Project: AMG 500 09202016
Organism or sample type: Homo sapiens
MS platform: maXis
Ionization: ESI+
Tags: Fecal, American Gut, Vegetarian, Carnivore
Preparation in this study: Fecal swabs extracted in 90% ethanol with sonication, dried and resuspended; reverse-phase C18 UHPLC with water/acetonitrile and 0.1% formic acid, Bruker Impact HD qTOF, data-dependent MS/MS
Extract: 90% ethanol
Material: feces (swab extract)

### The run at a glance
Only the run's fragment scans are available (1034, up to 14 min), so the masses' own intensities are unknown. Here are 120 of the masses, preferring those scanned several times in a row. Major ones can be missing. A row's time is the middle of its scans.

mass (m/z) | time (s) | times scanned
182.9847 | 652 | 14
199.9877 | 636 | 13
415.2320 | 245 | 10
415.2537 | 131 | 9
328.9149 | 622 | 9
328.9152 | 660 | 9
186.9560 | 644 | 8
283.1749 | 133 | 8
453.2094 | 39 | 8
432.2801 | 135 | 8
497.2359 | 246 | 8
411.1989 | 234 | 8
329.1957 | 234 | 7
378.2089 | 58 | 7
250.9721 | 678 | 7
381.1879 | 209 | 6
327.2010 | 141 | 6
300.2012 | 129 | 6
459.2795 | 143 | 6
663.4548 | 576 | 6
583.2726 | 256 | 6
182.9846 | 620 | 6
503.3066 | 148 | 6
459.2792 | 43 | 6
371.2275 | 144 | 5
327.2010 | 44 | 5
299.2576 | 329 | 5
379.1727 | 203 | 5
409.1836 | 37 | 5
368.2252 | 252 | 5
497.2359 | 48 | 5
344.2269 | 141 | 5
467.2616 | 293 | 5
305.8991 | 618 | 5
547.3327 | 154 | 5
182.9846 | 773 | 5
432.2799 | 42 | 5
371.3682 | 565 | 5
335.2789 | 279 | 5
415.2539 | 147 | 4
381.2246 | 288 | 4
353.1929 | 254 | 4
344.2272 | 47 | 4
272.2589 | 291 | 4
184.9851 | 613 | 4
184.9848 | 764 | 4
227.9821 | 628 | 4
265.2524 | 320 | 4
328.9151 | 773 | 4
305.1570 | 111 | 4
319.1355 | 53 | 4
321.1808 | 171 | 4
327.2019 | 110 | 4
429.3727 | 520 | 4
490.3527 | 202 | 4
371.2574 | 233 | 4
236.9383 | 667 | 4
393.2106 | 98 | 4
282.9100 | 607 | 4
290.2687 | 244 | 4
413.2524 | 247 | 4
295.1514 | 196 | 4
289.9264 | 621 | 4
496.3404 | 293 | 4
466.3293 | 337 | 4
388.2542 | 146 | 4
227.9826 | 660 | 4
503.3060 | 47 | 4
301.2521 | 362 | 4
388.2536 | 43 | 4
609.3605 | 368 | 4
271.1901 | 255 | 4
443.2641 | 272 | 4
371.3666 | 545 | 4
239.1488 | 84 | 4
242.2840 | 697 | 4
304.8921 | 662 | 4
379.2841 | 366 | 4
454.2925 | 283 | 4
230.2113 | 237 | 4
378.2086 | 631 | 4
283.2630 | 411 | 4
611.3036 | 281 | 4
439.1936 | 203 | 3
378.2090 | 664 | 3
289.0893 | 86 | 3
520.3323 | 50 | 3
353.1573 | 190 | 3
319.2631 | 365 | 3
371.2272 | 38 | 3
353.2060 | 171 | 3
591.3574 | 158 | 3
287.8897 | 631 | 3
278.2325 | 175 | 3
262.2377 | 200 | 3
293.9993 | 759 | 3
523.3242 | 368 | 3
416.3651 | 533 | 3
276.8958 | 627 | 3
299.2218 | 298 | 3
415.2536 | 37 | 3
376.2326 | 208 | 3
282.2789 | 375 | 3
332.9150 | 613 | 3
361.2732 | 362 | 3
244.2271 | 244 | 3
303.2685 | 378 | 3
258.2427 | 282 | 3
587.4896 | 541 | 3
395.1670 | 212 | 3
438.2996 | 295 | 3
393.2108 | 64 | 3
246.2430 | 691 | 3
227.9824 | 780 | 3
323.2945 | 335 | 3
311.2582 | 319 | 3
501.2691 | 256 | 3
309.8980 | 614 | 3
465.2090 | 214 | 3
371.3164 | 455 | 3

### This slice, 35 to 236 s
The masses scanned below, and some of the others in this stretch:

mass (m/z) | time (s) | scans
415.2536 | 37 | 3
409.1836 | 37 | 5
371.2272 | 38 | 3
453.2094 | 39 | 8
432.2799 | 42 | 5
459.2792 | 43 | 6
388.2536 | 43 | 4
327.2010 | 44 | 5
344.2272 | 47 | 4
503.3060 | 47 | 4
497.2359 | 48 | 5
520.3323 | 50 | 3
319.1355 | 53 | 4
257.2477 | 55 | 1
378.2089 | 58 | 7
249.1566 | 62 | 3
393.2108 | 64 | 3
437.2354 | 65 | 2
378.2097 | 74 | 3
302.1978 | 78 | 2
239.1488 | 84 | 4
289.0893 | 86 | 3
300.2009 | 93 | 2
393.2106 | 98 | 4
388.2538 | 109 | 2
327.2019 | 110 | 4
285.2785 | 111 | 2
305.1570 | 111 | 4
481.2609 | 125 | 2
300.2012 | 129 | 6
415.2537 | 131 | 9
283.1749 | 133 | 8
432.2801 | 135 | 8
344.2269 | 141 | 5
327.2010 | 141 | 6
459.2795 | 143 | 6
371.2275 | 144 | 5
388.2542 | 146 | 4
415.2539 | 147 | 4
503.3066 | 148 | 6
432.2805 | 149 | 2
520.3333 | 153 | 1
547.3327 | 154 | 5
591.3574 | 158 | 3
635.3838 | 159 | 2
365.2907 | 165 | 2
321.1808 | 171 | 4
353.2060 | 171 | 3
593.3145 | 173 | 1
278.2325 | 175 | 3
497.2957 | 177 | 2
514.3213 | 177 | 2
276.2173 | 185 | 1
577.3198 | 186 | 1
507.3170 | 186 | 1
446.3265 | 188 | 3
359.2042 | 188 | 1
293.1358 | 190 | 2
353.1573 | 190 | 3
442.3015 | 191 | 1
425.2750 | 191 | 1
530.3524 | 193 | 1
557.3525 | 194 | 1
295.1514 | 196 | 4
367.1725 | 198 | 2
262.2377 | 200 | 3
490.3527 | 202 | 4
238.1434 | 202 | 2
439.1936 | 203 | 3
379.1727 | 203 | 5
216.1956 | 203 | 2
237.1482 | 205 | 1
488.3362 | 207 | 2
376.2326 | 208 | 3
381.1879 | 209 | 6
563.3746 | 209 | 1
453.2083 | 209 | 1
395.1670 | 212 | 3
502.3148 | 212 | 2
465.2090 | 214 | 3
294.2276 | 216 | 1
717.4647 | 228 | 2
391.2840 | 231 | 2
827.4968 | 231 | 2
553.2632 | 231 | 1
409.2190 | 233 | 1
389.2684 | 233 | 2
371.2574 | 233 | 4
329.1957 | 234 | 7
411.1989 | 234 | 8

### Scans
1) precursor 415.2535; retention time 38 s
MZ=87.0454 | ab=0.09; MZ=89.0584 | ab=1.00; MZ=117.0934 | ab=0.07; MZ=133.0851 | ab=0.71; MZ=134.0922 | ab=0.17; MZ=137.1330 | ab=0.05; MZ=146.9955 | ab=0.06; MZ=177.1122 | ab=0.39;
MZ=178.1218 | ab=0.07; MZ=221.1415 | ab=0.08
[M+H]+ of C18H38O10, probably Nonaethylene glycol, OCCOCCOCCOCCOCCOCCOCCOCCOCCO. A better scan would help confirm this.
Annotated peaks:
  89.0584 C4H9O2+
  133.0851 C6H13O3+
Structure candidates for C18H38O10 [M+H]+, most likely first:
  Nonaethylene glycol, OCCOCCOCCOCCOCCOCCOCCOCCOCCO 76%
  OCCOCCOCCOCCOCCOCC(O)CCC(CO)(CO)CO 3%
  OCCOCCOCCOCC(COCCO)COCCOCCOCCO 3%
  other 18%

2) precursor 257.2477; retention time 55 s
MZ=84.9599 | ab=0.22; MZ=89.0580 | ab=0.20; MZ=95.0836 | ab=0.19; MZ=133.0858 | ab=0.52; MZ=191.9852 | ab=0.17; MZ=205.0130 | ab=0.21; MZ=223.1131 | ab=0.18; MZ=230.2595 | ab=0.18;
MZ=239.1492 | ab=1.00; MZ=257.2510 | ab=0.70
Not annotated.

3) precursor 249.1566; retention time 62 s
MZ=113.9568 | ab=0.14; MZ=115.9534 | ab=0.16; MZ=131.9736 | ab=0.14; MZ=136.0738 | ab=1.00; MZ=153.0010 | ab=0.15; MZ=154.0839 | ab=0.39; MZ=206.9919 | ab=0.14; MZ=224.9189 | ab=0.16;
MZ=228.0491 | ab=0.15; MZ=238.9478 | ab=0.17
Ion formula probably C12H22N2NaO2+. A better scan would help confirm this.

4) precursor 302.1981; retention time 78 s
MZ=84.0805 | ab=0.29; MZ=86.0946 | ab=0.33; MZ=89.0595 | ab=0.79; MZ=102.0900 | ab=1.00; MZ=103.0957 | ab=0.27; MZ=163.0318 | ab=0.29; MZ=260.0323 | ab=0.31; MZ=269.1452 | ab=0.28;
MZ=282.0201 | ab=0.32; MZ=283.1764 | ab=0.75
Small ions: 89.0595 C4H9O2+, 84.0805 C5H10N+. Possible markers: 89.0595 (polyethylene glycol unit), 84.0805 (lysine or pipecolate immonium).

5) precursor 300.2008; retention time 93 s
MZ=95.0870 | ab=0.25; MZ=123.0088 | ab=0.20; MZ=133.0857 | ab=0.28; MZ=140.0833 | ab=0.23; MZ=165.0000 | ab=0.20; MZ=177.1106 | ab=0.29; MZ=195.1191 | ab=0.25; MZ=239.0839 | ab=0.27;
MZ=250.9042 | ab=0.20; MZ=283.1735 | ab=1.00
Ion formula probably C12H30NO7+. Much of the strong signal is not assigned to this ion.

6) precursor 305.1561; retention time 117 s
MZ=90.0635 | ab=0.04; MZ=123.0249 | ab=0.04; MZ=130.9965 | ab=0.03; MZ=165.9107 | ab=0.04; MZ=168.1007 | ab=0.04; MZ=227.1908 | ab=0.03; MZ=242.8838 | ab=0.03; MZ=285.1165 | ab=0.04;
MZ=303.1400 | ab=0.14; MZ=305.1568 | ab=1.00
Ion formula probably C12H26NaO7+. Another ion of the same compound would help confirm this.

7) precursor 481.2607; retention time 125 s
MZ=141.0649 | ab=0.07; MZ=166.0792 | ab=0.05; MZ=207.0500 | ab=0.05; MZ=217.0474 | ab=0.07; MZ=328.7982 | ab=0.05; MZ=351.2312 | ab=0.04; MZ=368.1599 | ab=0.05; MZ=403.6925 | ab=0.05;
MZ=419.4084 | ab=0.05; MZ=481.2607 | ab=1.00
The ion is C20H42NaO11+. Another ion of the same compound would help confirm this.

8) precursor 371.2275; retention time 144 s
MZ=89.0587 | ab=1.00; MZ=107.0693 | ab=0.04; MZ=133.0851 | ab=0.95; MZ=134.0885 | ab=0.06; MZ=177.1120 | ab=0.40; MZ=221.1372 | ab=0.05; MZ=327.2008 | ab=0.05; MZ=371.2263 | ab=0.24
[M+H]+ of C16H34O9: Octaethylene glycol, OCCOCCOCCOCCOCCOCCOCCOCCO.
Annotated peaks:
  89.0587 C4H9O2+
  107.0693 C4H11O3+
  133.0851 C6H13O3+
  177.1120 C8H17O4+
  221.1372 C10H21O5+
  327.2008 C14H31O8+ (C2H4O lost)
  371.2263 C16H35O9+ precursor
Structure candidates for C16H34O9 [M+H]+, most likely first:
  Octaethylene glycol, OCCOCCOCCOCCOCCOCCOCCOCCO 92%
  other 8%

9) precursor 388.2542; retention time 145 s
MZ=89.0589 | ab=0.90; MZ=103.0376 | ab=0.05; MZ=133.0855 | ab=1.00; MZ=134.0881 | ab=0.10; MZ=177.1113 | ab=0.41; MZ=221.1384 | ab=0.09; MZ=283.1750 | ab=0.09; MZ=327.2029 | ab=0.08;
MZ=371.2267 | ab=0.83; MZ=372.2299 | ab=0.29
Appears at about the same time as scan 8, and the two masses fit one molecule, C16H34O9, as [M+H]+ there and [M+NH4]+ here. [M+NH4]+ of C16H34O9, probably Octaethylene glycol, OCCOCCOCCOCCOCCOCCOCCOCCO. Class: Organooxygen compounds.
Annotated peaks:
  89.0589 C4H9O2+
  103.0376 C4H7O3+
  133.0855 C6H13O3+
  177.1113 C8H17O4+
  371.2267 C16H35O9+ (NH3 lost)
Structure candidates for C16H34O9 [M+NH4]+, most likely first:
  Octaethylene glycol, OCCOCCOCCOCCOCCOCCOCCOCCO 90%
  other 10%

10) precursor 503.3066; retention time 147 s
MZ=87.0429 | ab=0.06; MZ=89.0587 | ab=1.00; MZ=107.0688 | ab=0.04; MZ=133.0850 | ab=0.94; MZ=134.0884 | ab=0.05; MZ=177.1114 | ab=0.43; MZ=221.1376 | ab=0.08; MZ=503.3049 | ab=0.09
Putatively undecaethylene glycol (C22H46O12, [M+H]+): OCCOCCOCCOCCOCCOCCOCCOCCOCCOCCOCCO.
Annotated peaks:
  87.0429 C4H7O2+
  89.0587 C4H9O2+
  107.0688 C4H11O3+
  133.0850 C6H13O3+
  177.1114 C8H17O4+
  221.1376 C10H21O5+
  503.3049 C22H47O12+ precursor

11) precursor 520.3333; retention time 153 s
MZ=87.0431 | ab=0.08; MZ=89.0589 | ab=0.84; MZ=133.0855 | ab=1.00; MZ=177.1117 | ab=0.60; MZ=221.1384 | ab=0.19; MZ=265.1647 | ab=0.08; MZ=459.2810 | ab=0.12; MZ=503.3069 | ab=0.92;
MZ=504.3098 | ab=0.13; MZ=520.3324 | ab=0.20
Appears at about the same time as scan 10, and the two masses fit one molecule, C22H46O12, as [M+H]+ there and [M+NH4]+ here. [M+NH4]+ of C22H46O12, probably undecaethylene glycol, OCCOCCOCCOCCOCCOCCOCCOCCOCCOCCOCCO.
Annotated peaks:
  87.0431 C4H7O2+
  89.0589 C4H9O2+
  133.0855 C6H13O3+
  177.1117 C8H17O4+
  520.3324 C22H50NO12+ precursor
Structure candidates for C22H46O12 [M+NH4]+, most likely first:
  undecaethylene glycol, OCCOCCOCCOCCOCCOCCOCCOCCOCCOCCOCCO 85%
  other 15%

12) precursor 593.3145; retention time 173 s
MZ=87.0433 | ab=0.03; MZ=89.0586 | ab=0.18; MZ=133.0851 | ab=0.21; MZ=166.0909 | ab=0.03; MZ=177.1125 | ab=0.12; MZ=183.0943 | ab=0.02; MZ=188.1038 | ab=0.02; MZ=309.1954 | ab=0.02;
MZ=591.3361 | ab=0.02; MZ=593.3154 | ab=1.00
Small ions: 133.0851 C6H13O3+, 89.0586 C4H9O2+, 87.0433 C4H7O2+. Possible markers: 133.0851 (polyethylene glycol unit), 89.0586 (polyethylene glycol unit).

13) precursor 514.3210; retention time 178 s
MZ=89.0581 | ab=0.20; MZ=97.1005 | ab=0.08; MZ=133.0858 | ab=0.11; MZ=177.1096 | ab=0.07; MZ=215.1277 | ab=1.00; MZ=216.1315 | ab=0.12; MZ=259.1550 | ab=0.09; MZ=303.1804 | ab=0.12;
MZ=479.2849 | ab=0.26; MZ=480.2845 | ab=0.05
The ion is C23H48NO11+. A better scan would help confirm this.

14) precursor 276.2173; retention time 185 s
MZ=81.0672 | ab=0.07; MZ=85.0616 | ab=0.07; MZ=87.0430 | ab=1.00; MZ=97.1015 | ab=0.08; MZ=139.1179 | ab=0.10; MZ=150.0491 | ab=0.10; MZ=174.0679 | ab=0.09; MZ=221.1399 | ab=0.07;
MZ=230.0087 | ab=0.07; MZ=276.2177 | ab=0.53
Small ions: 87.0430 C4H7O2+.

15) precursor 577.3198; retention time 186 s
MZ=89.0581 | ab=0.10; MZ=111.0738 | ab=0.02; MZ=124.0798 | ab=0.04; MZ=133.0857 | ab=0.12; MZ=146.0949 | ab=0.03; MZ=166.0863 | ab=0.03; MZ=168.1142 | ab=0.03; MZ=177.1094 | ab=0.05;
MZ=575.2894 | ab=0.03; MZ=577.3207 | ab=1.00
Small ions: 133.0857 C6H13O3+. Possible markers: 133.0857 (polyethylene glycol unit).

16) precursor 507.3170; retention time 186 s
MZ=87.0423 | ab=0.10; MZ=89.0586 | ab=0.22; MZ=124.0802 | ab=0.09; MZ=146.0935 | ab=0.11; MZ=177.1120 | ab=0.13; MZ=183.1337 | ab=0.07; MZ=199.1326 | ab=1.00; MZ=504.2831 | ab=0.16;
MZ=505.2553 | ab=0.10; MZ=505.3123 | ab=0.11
Small ions: 89.0586 C4H9O2+. Possible markers: 89.0586 (polyethylene glycol unit).

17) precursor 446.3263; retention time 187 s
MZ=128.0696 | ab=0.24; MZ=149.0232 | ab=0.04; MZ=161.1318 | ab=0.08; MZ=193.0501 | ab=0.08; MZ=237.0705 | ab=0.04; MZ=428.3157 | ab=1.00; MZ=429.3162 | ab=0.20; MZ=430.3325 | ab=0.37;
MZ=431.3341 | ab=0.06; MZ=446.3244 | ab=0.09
The ion is C27H44NO4+. A better scan would help confirm this.

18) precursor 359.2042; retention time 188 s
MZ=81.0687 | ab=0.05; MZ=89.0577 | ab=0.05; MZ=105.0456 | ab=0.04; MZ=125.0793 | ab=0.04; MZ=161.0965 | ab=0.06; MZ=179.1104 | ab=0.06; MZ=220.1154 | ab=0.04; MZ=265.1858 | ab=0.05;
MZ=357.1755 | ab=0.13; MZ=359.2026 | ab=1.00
Unknown.

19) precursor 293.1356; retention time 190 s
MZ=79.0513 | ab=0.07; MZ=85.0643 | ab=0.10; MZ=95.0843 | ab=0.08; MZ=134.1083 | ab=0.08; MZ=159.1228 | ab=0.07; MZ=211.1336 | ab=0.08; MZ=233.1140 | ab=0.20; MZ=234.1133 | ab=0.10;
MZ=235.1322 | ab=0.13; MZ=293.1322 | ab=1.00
Precursor loses C2H4O2 to 233.1140. Small ions: 159.1228 C6H15N4O+, 95.0843 C7H11+, 85.0643 C5H9O+.

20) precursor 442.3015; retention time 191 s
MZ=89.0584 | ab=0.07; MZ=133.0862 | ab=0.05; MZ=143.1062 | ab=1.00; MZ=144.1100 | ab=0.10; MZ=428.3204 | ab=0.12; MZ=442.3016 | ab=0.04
Ion formula probably C20H44NO9+. A better scan would help confirm this.
Annotated peaks:
  89.0584 C4H9O2+
  143.1062 C8H15O2+
  442.3016 C20H44NO9+ precursor
Structure candidates for C20H40O9 [M+NH4]+, most likely first:
  CCCCCC(=O)OCCOCCOCCOCCOCCOCCOCCO 46%
  other 54%

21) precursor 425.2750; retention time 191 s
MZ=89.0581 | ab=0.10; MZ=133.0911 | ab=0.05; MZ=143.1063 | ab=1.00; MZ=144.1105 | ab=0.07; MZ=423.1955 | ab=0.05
Ion formula probably C20H41O9+. A better scan would help confirm this.
Annotated peaks:
  143.1063 C8H15O2+

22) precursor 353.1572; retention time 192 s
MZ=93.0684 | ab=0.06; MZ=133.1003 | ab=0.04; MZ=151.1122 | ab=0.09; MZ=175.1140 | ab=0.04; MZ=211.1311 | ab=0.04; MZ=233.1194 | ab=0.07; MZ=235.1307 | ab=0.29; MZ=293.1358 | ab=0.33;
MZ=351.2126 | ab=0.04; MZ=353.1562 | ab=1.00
Ion formula probably C16H26NaO7+.
Annotated peaks:
  93.0684 C7H9+
  133.1003 C10H13+
  211.1311 C12H19O3+
  235.1307 C14H19O3+
  293.1358 C16H21O5+
  353.1562 C16H26NaO7+ precursor

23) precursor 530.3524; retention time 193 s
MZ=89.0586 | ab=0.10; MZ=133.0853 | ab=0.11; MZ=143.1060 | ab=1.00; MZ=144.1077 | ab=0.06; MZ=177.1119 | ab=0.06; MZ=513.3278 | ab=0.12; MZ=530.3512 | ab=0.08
[M+NH4]+ of C24H48O11, probably CCCCCC(=O)OCCOCCOCCOCCOCCOCCOCCOCCOCCO.
Annotated peaks:
  89.0586 C4H9O2+
  133.0853 C6H13O3+
  143.1060 C8H15O2+
  177.1119 C8H17O4+
  530.3512 C24H52NO11+ precursor
Structure candidates for C24H48O11 [M+NH4]+, most likely first:
  CCCCCC(=O)OCCOCCOCCOCCOCCOCCOCCOCCOCCO 72%
  other 28%

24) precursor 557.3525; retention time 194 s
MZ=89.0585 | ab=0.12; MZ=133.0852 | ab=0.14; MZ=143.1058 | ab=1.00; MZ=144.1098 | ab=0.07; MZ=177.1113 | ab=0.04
[M+H]+ of C26H52O12, probably CCCCCC(=O)OCCOCCOCCOCCOCCOCCOCCOCCOCCOCCO.
Annotated peaks:
  89.0585 C4H9O2+
  133.0852 C6H13O3+
  143.1058 C8H15O2+
  177.1113 C8H17O4+
Structure candidates for C26H52O12 [M+H]+, most likely first:
  CCCCCC(=O)OCCOCCOCCOCCOCCOCCOCCOCCOCCOCCO 75%
  other 25%

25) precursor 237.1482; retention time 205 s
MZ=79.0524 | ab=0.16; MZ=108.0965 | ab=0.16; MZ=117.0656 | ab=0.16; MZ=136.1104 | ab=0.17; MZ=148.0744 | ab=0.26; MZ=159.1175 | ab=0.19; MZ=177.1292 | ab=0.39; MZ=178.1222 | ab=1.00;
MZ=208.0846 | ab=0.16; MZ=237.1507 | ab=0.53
No annotation.

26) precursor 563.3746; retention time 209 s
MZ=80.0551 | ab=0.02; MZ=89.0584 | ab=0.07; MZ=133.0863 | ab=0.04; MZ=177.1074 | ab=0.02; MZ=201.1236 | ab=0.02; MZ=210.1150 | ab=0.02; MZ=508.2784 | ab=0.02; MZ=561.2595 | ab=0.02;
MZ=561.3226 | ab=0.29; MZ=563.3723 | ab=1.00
Ion formula probably C27H56NaO10+. Another ion of the same compound would help confirm this.

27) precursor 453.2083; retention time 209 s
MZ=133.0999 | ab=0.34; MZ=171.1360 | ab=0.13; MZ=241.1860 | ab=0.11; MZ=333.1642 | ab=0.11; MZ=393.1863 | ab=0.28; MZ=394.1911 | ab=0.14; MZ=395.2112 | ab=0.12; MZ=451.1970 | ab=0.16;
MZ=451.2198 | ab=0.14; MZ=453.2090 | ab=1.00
Ion formula probably C21H34NaO9+.

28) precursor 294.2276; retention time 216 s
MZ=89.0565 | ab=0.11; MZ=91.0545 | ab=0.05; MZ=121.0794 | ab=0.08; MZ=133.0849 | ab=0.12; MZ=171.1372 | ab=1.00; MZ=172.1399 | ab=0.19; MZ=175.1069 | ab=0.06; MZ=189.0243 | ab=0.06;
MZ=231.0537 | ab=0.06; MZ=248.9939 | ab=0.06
Small ions: 133.0849 C6H13O3+.

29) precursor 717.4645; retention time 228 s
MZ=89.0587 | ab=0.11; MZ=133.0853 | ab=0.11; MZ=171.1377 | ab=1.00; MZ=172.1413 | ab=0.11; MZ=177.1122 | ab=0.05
[M+H]+ of C34H68O15, probably CCCCCCCC(=O)OCCOCCOCCOCCOCCOCCOCCOCCOCCOCCOCCOCCOCCO.
Annotated peaks:
  89.0587 C4H9O2+
  133.0853 C6H13O3+
  171.1377 C10H19O2+
Structure candidates for C34H68O15 [M+H]+, most likely first:
  CCCCCCCC(=O)OCCOCCOCCOCCOCCOCCOCCOCCOCCOCCOCCOCCOCCO 75%
  other 25%

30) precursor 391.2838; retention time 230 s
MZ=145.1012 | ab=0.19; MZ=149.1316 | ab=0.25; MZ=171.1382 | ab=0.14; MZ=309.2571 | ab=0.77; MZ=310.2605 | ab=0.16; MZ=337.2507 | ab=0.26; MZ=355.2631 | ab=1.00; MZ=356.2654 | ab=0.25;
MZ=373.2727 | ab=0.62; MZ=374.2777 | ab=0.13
The ion is C24H39O4+. A better scan would help confirm this.
Annotated peaks:
  145.1012 C11H13+
  149.1316 C11H17+
  309.2571 C23H33+
  337.2507 C24H33O+ (3 H2O lost)
  373.2727 C24H37O3+ (H2O lost)

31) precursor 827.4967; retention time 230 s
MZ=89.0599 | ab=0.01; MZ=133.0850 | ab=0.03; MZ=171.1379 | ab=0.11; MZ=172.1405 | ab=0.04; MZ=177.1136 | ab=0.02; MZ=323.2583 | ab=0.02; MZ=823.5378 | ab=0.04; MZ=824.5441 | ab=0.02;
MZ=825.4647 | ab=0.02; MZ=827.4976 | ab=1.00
Small ions: 133.0850 C6H13O3+, 89.0599 C4H9O2+. Possible markers: 133.0850 (polyethylene glycol unit).

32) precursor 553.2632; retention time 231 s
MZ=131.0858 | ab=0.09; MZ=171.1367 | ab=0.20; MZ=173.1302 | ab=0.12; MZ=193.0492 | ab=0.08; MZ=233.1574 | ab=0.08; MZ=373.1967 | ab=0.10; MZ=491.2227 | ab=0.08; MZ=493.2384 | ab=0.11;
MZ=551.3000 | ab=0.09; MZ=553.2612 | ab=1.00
Ion formula probably C28H41O11+.

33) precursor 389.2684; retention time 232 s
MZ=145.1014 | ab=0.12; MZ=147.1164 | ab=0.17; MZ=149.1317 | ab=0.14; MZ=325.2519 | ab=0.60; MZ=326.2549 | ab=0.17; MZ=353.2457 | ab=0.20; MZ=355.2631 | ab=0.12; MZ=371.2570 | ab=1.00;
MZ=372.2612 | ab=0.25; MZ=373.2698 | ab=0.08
Tentatively 3,12-Diketocholanic acid, CC(CCC(=O)O)C1CCC2C3CCC4CC(=O)CCC4(C)C3CC(=O)C12C or a related isomer (C24H36O4, [M+H]+). Class: Steroids and steroid derivatives.
Annotated peaks:
  147.1164 C11H15+
  149.1317 C11H17+
  325.2519 C23H33O+ (CH2O2 + H2O lost)
  353.2457 C24H33O2+ (2 H2O lost)
  371.2570 C24H35O3+ (H2O lost)
Structure candidates for C24H36O4 [M+H]+, most likely first:
  3,12-Diketocholanic acid, CC(CCC(=O)O)C1CCC2C3CCC4CC(=O)CCC4(C)C3CC(=O)C12C 32%
  7,12-Dioxo-5beta-cholan-24-oic acid, CC(CCC(=O)O)C1CCC2C3C(=O)CC4CCCCC4(C)C3CC(=O)C12C 5%
  other 63%

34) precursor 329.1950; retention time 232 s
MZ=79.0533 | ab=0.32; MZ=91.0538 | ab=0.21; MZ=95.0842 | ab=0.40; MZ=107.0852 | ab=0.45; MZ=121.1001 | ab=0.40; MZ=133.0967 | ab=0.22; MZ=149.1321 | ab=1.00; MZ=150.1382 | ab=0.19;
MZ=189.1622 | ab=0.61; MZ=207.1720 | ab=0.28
Ion formula probably C17H29O6+.
Annotated peaks:
  79.0533 C6H7+
  91.0538 C7H7+
  95.0842 C7H11+
  107.0852 C8H11+
  121.1001 C9H13+
  149.1321 C11H17+
  189.1622 C14H21+
Structure candidates for C17H28O6 [M+H]+, most likely first:
  2-(1-adamantylmethoxy)-6-(hydroxymethyl)oxane-3,4,5-triol, OCC1OC(OCC23CC4CC(CC(C4)C2)C3)C(O)C(O)C1O 14%
  C=C(C)C1CC=C(C)C(COC2OC(CO)C(O)C(O)C2O)C1 4%
  C=C(C)C1CC=C(CCOC2OC(CO)C(O)C(O)C2O)CC1 4%
  other 78%

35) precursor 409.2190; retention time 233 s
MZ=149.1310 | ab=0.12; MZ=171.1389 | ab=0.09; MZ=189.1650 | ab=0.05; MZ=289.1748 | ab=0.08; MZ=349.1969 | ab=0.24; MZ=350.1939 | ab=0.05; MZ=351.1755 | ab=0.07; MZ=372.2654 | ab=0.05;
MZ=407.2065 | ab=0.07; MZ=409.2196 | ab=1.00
Ion formula probably C20H34NaO7+.
Annotated peaks:
  149.1310 C11H17+
  289.1748 C16H26NaO3+
  349.1969 C18H30NaO5+ (C2H4O2 lost)
  351.1755 C17H28NaO6+ (C3H6O lost)
  409.2196 C20H34NaO7+ precursor

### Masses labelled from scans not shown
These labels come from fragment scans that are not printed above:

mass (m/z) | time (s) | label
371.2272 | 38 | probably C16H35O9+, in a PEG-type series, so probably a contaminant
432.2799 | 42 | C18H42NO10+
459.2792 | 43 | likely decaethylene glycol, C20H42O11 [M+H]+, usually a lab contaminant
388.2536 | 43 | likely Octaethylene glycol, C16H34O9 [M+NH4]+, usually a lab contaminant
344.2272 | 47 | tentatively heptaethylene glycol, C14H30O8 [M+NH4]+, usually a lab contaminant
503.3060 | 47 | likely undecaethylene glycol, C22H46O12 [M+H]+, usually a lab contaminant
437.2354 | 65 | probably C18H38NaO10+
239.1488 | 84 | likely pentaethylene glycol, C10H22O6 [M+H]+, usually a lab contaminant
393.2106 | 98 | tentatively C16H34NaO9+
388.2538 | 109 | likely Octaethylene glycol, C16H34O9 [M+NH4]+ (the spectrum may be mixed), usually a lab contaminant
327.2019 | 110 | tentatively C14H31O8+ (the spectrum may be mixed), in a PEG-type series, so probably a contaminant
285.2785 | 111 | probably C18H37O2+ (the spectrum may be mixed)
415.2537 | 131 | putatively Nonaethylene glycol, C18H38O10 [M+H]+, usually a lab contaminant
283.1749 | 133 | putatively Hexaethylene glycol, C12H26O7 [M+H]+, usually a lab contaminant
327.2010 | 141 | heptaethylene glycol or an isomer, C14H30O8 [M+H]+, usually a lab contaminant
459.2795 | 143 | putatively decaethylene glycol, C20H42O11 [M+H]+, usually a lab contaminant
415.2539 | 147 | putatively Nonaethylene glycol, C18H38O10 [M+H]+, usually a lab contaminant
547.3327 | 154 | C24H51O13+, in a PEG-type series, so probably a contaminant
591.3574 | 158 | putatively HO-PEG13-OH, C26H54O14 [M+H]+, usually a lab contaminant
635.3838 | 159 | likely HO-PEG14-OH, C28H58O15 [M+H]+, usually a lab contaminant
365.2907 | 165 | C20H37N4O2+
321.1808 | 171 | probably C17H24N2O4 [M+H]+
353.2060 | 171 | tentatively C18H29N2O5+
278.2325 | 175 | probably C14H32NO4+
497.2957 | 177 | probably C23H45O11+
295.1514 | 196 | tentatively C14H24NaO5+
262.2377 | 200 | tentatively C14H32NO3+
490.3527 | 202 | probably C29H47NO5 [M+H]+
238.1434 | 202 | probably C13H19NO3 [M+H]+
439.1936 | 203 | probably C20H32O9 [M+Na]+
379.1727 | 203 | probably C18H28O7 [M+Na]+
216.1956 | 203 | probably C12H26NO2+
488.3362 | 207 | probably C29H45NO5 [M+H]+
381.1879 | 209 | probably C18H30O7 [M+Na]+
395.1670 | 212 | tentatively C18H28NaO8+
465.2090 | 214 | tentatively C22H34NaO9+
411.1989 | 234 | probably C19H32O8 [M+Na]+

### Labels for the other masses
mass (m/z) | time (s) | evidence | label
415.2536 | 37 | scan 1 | likely Nonaethylene glycol, C18H38O10 [M+H]+, usually a lab contaminant
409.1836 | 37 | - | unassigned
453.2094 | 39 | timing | probably [M+K]+ of the molecule that gives 415.2536 (likely Nonaethylene glycol), usually a lab contaminant
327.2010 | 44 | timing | probably [M+H]+ of the molecule that gives 344.2272 (tentatively heptaethylene glycol), usually a lab contaminant
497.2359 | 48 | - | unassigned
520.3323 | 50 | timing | probably [M+NH4]+ of the molecule that gives 503.3060 (likely undecaethylene glycol), usually a lab contaminant
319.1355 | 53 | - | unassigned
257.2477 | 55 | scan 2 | unassigned
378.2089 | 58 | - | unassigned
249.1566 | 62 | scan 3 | tentatively C12H22N2NaO2+
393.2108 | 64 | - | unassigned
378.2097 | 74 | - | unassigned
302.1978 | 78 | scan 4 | unassigned
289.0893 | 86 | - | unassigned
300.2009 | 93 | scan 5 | tentatively C12H30NO7+ (the spectrum may be mixed)
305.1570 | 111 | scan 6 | tentatively C12H26NaO7+
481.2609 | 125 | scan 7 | probably C20H42NaO11+
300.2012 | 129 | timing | probably [M+NH4]+ of the molecule that gives 283.1749 (putatively Hexaethylene glycol), usually a lab contaminant
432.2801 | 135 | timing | probably [M+NH4]+ of the molecule that gives 415.2537 (putatively Nonaethylene glycol), usually a lab contaminant
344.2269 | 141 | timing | probably [M+NH4]+ of the molecule that gives 327.2010 (heptaethylene glycol or an isomer), usually a lab contaminant
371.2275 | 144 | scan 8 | Octaethylene glycol, C16H34O9 [M+H]+, usually a lab contaminant
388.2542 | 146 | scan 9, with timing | probably [M+NH4]+ of the molecule that gives 371.2275 (Octaethylene glycol), usually a lab contaminant
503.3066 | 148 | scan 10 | putatively undecaethylene glycol, C22H46O12 [M+H]+, usually a lab contaminant
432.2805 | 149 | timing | probably [M+NH4]+ of the molecule that gives 415.2539 (putatively Nonaethylene glycol), usually a lab contaminant
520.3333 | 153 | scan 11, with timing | probably [M+NH4]+ of the molecule that gives 503.3066 (putatively undecaethylene glycol), usually a lab contaminant
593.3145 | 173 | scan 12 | unassigned
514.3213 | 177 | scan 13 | probably C23H48NO11+
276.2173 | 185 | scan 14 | unassigned
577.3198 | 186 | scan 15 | unassigned
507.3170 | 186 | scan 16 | unassigned
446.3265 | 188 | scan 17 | probably C27H44NO4+
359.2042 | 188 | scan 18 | unassigned
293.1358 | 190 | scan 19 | unassigned
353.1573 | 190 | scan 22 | tentatively C16H26NaO7+
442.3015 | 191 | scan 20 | tentatively C20H44NO9+
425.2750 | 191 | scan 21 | tentatively C20H41O9+
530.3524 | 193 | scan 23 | likely CCCCCC(=O)OCCOCCOCCOCCOCCOCCOCCOCCOCCO, C24H48O11 [M+NH4]+, usually a lab contaminant
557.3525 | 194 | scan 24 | likely CCCCCC(=O)OCCOCCOCCOCCOCCOCCOCCOCCOCCOCCO, C26H52O12 [M+H]+, usually a lab contaminant
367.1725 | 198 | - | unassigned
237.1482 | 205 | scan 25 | unassigned
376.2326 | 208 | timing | probably [M+NH4]+ of the molecule that gives 381.1879 (C18H30O7)
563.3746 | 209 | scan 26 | tentatively C27H56NaO10+
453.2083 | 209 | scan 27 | tentatively C21H34NaO9+
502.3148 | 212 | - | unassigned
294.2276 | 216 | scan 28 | unassigned
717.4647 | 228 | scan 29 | likely CCCCCCCC(=O)OCCOCCOCCOCCOCCOCCOCCOCCOCCOCCOCCOCCOCCO, C34H68O15 [M+H]+, usually a lab contaminant
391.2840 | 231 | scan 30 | probably C24H39O4+
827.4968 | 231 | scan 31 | unassigned
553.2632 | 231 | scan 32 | tentatively C28H41O11+
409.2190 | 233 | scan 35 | tentatively C20H34NaO7+
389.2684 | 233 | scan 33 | tentatively 3,12-Diketocholanic acid or an isomer, C24H36O4 [M+H]+
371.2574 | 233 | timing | probably [M+H-H2O]+ of the molecule that gives 389.2684 (tentatively 3,12-Diketocholanic acid or an isomer)
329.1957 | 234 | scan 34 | tentatively C17H29O6+

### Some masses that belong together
- At 37 s, 2 masses probably come from one molecule, likely Nonaethylene glycol (C18H38O10), usually a lab contaminant: 415.2536 [M+H]+ and 453.2094 [M+K]+.
- At 47 s, 2 masses probably come from one molecule, tentatively heptaethylene glycol (C14H30O8), usually a lab contaminant: 344.2272 [M+NH4]+ and 327.2010 [M+H]+.
- At 47 s, 2 masses probably come from one molecule, likely undecaethylene glycol (C22H46O12), usually a lab contaminant: 503.3060 [M+H]+ and 520.3323 [M+NH4]+.
- At 131 s, 2 masses probably come from one molecule, putatively Nonaethylene glycol (C18H38O10), usually a lab contaminant: 415.2537 [M+H]+ and 432.2801 [M+NH4]+.
- At 133 s, 2 masses probably come from one molecule, putatively Hexaethylene glycol (C12H26O7), usually a lab contaminant: 283.1749 [M+H]+ and 300.2012 [M+NH4]+.
- At 141 s, 2 masses probably come from one molecule, heptaethylene glycol or an isomer (C14H30O8), usually a lab contaminant: 327.2010 [M+H]+ and 344.2269 [M+NH4]+.
- At 144 s, 2 masses probably come from one molecule, Octaethylene glycol (C16H34O9), usually a lab contaminant: 371.2275 [M+H]+ and 388.2542 [M+NH4]+.
- At 147 s, 2 masses probably come from one molecule, putatively Nonaethylene glycol (C18H38O10), usually a lab contaminant: 415.2539 [M+H]+ and 432.2805 [M+NH4]+.
- At 148 s, 2 masses probably come from one molecule, putatively undecaethylene glycol (C22H46O12), usually a lab contaminant: 503.3066 [M+H]+ and 520.3333 [M+NH4]+.
- At 209 s, 2 masses probably come from one molecule, C18H30O7: 381.1879 [M+Na]+ and 376.2326 [M+NH4]+.
- At 233 s, 2 masses probably come from one molecule, tentatively 3,12-Diketocholanic acid or an isomer (C24H36O4): 389.2684 [M+H]+ and 371.2574 [M+H-H2O]+.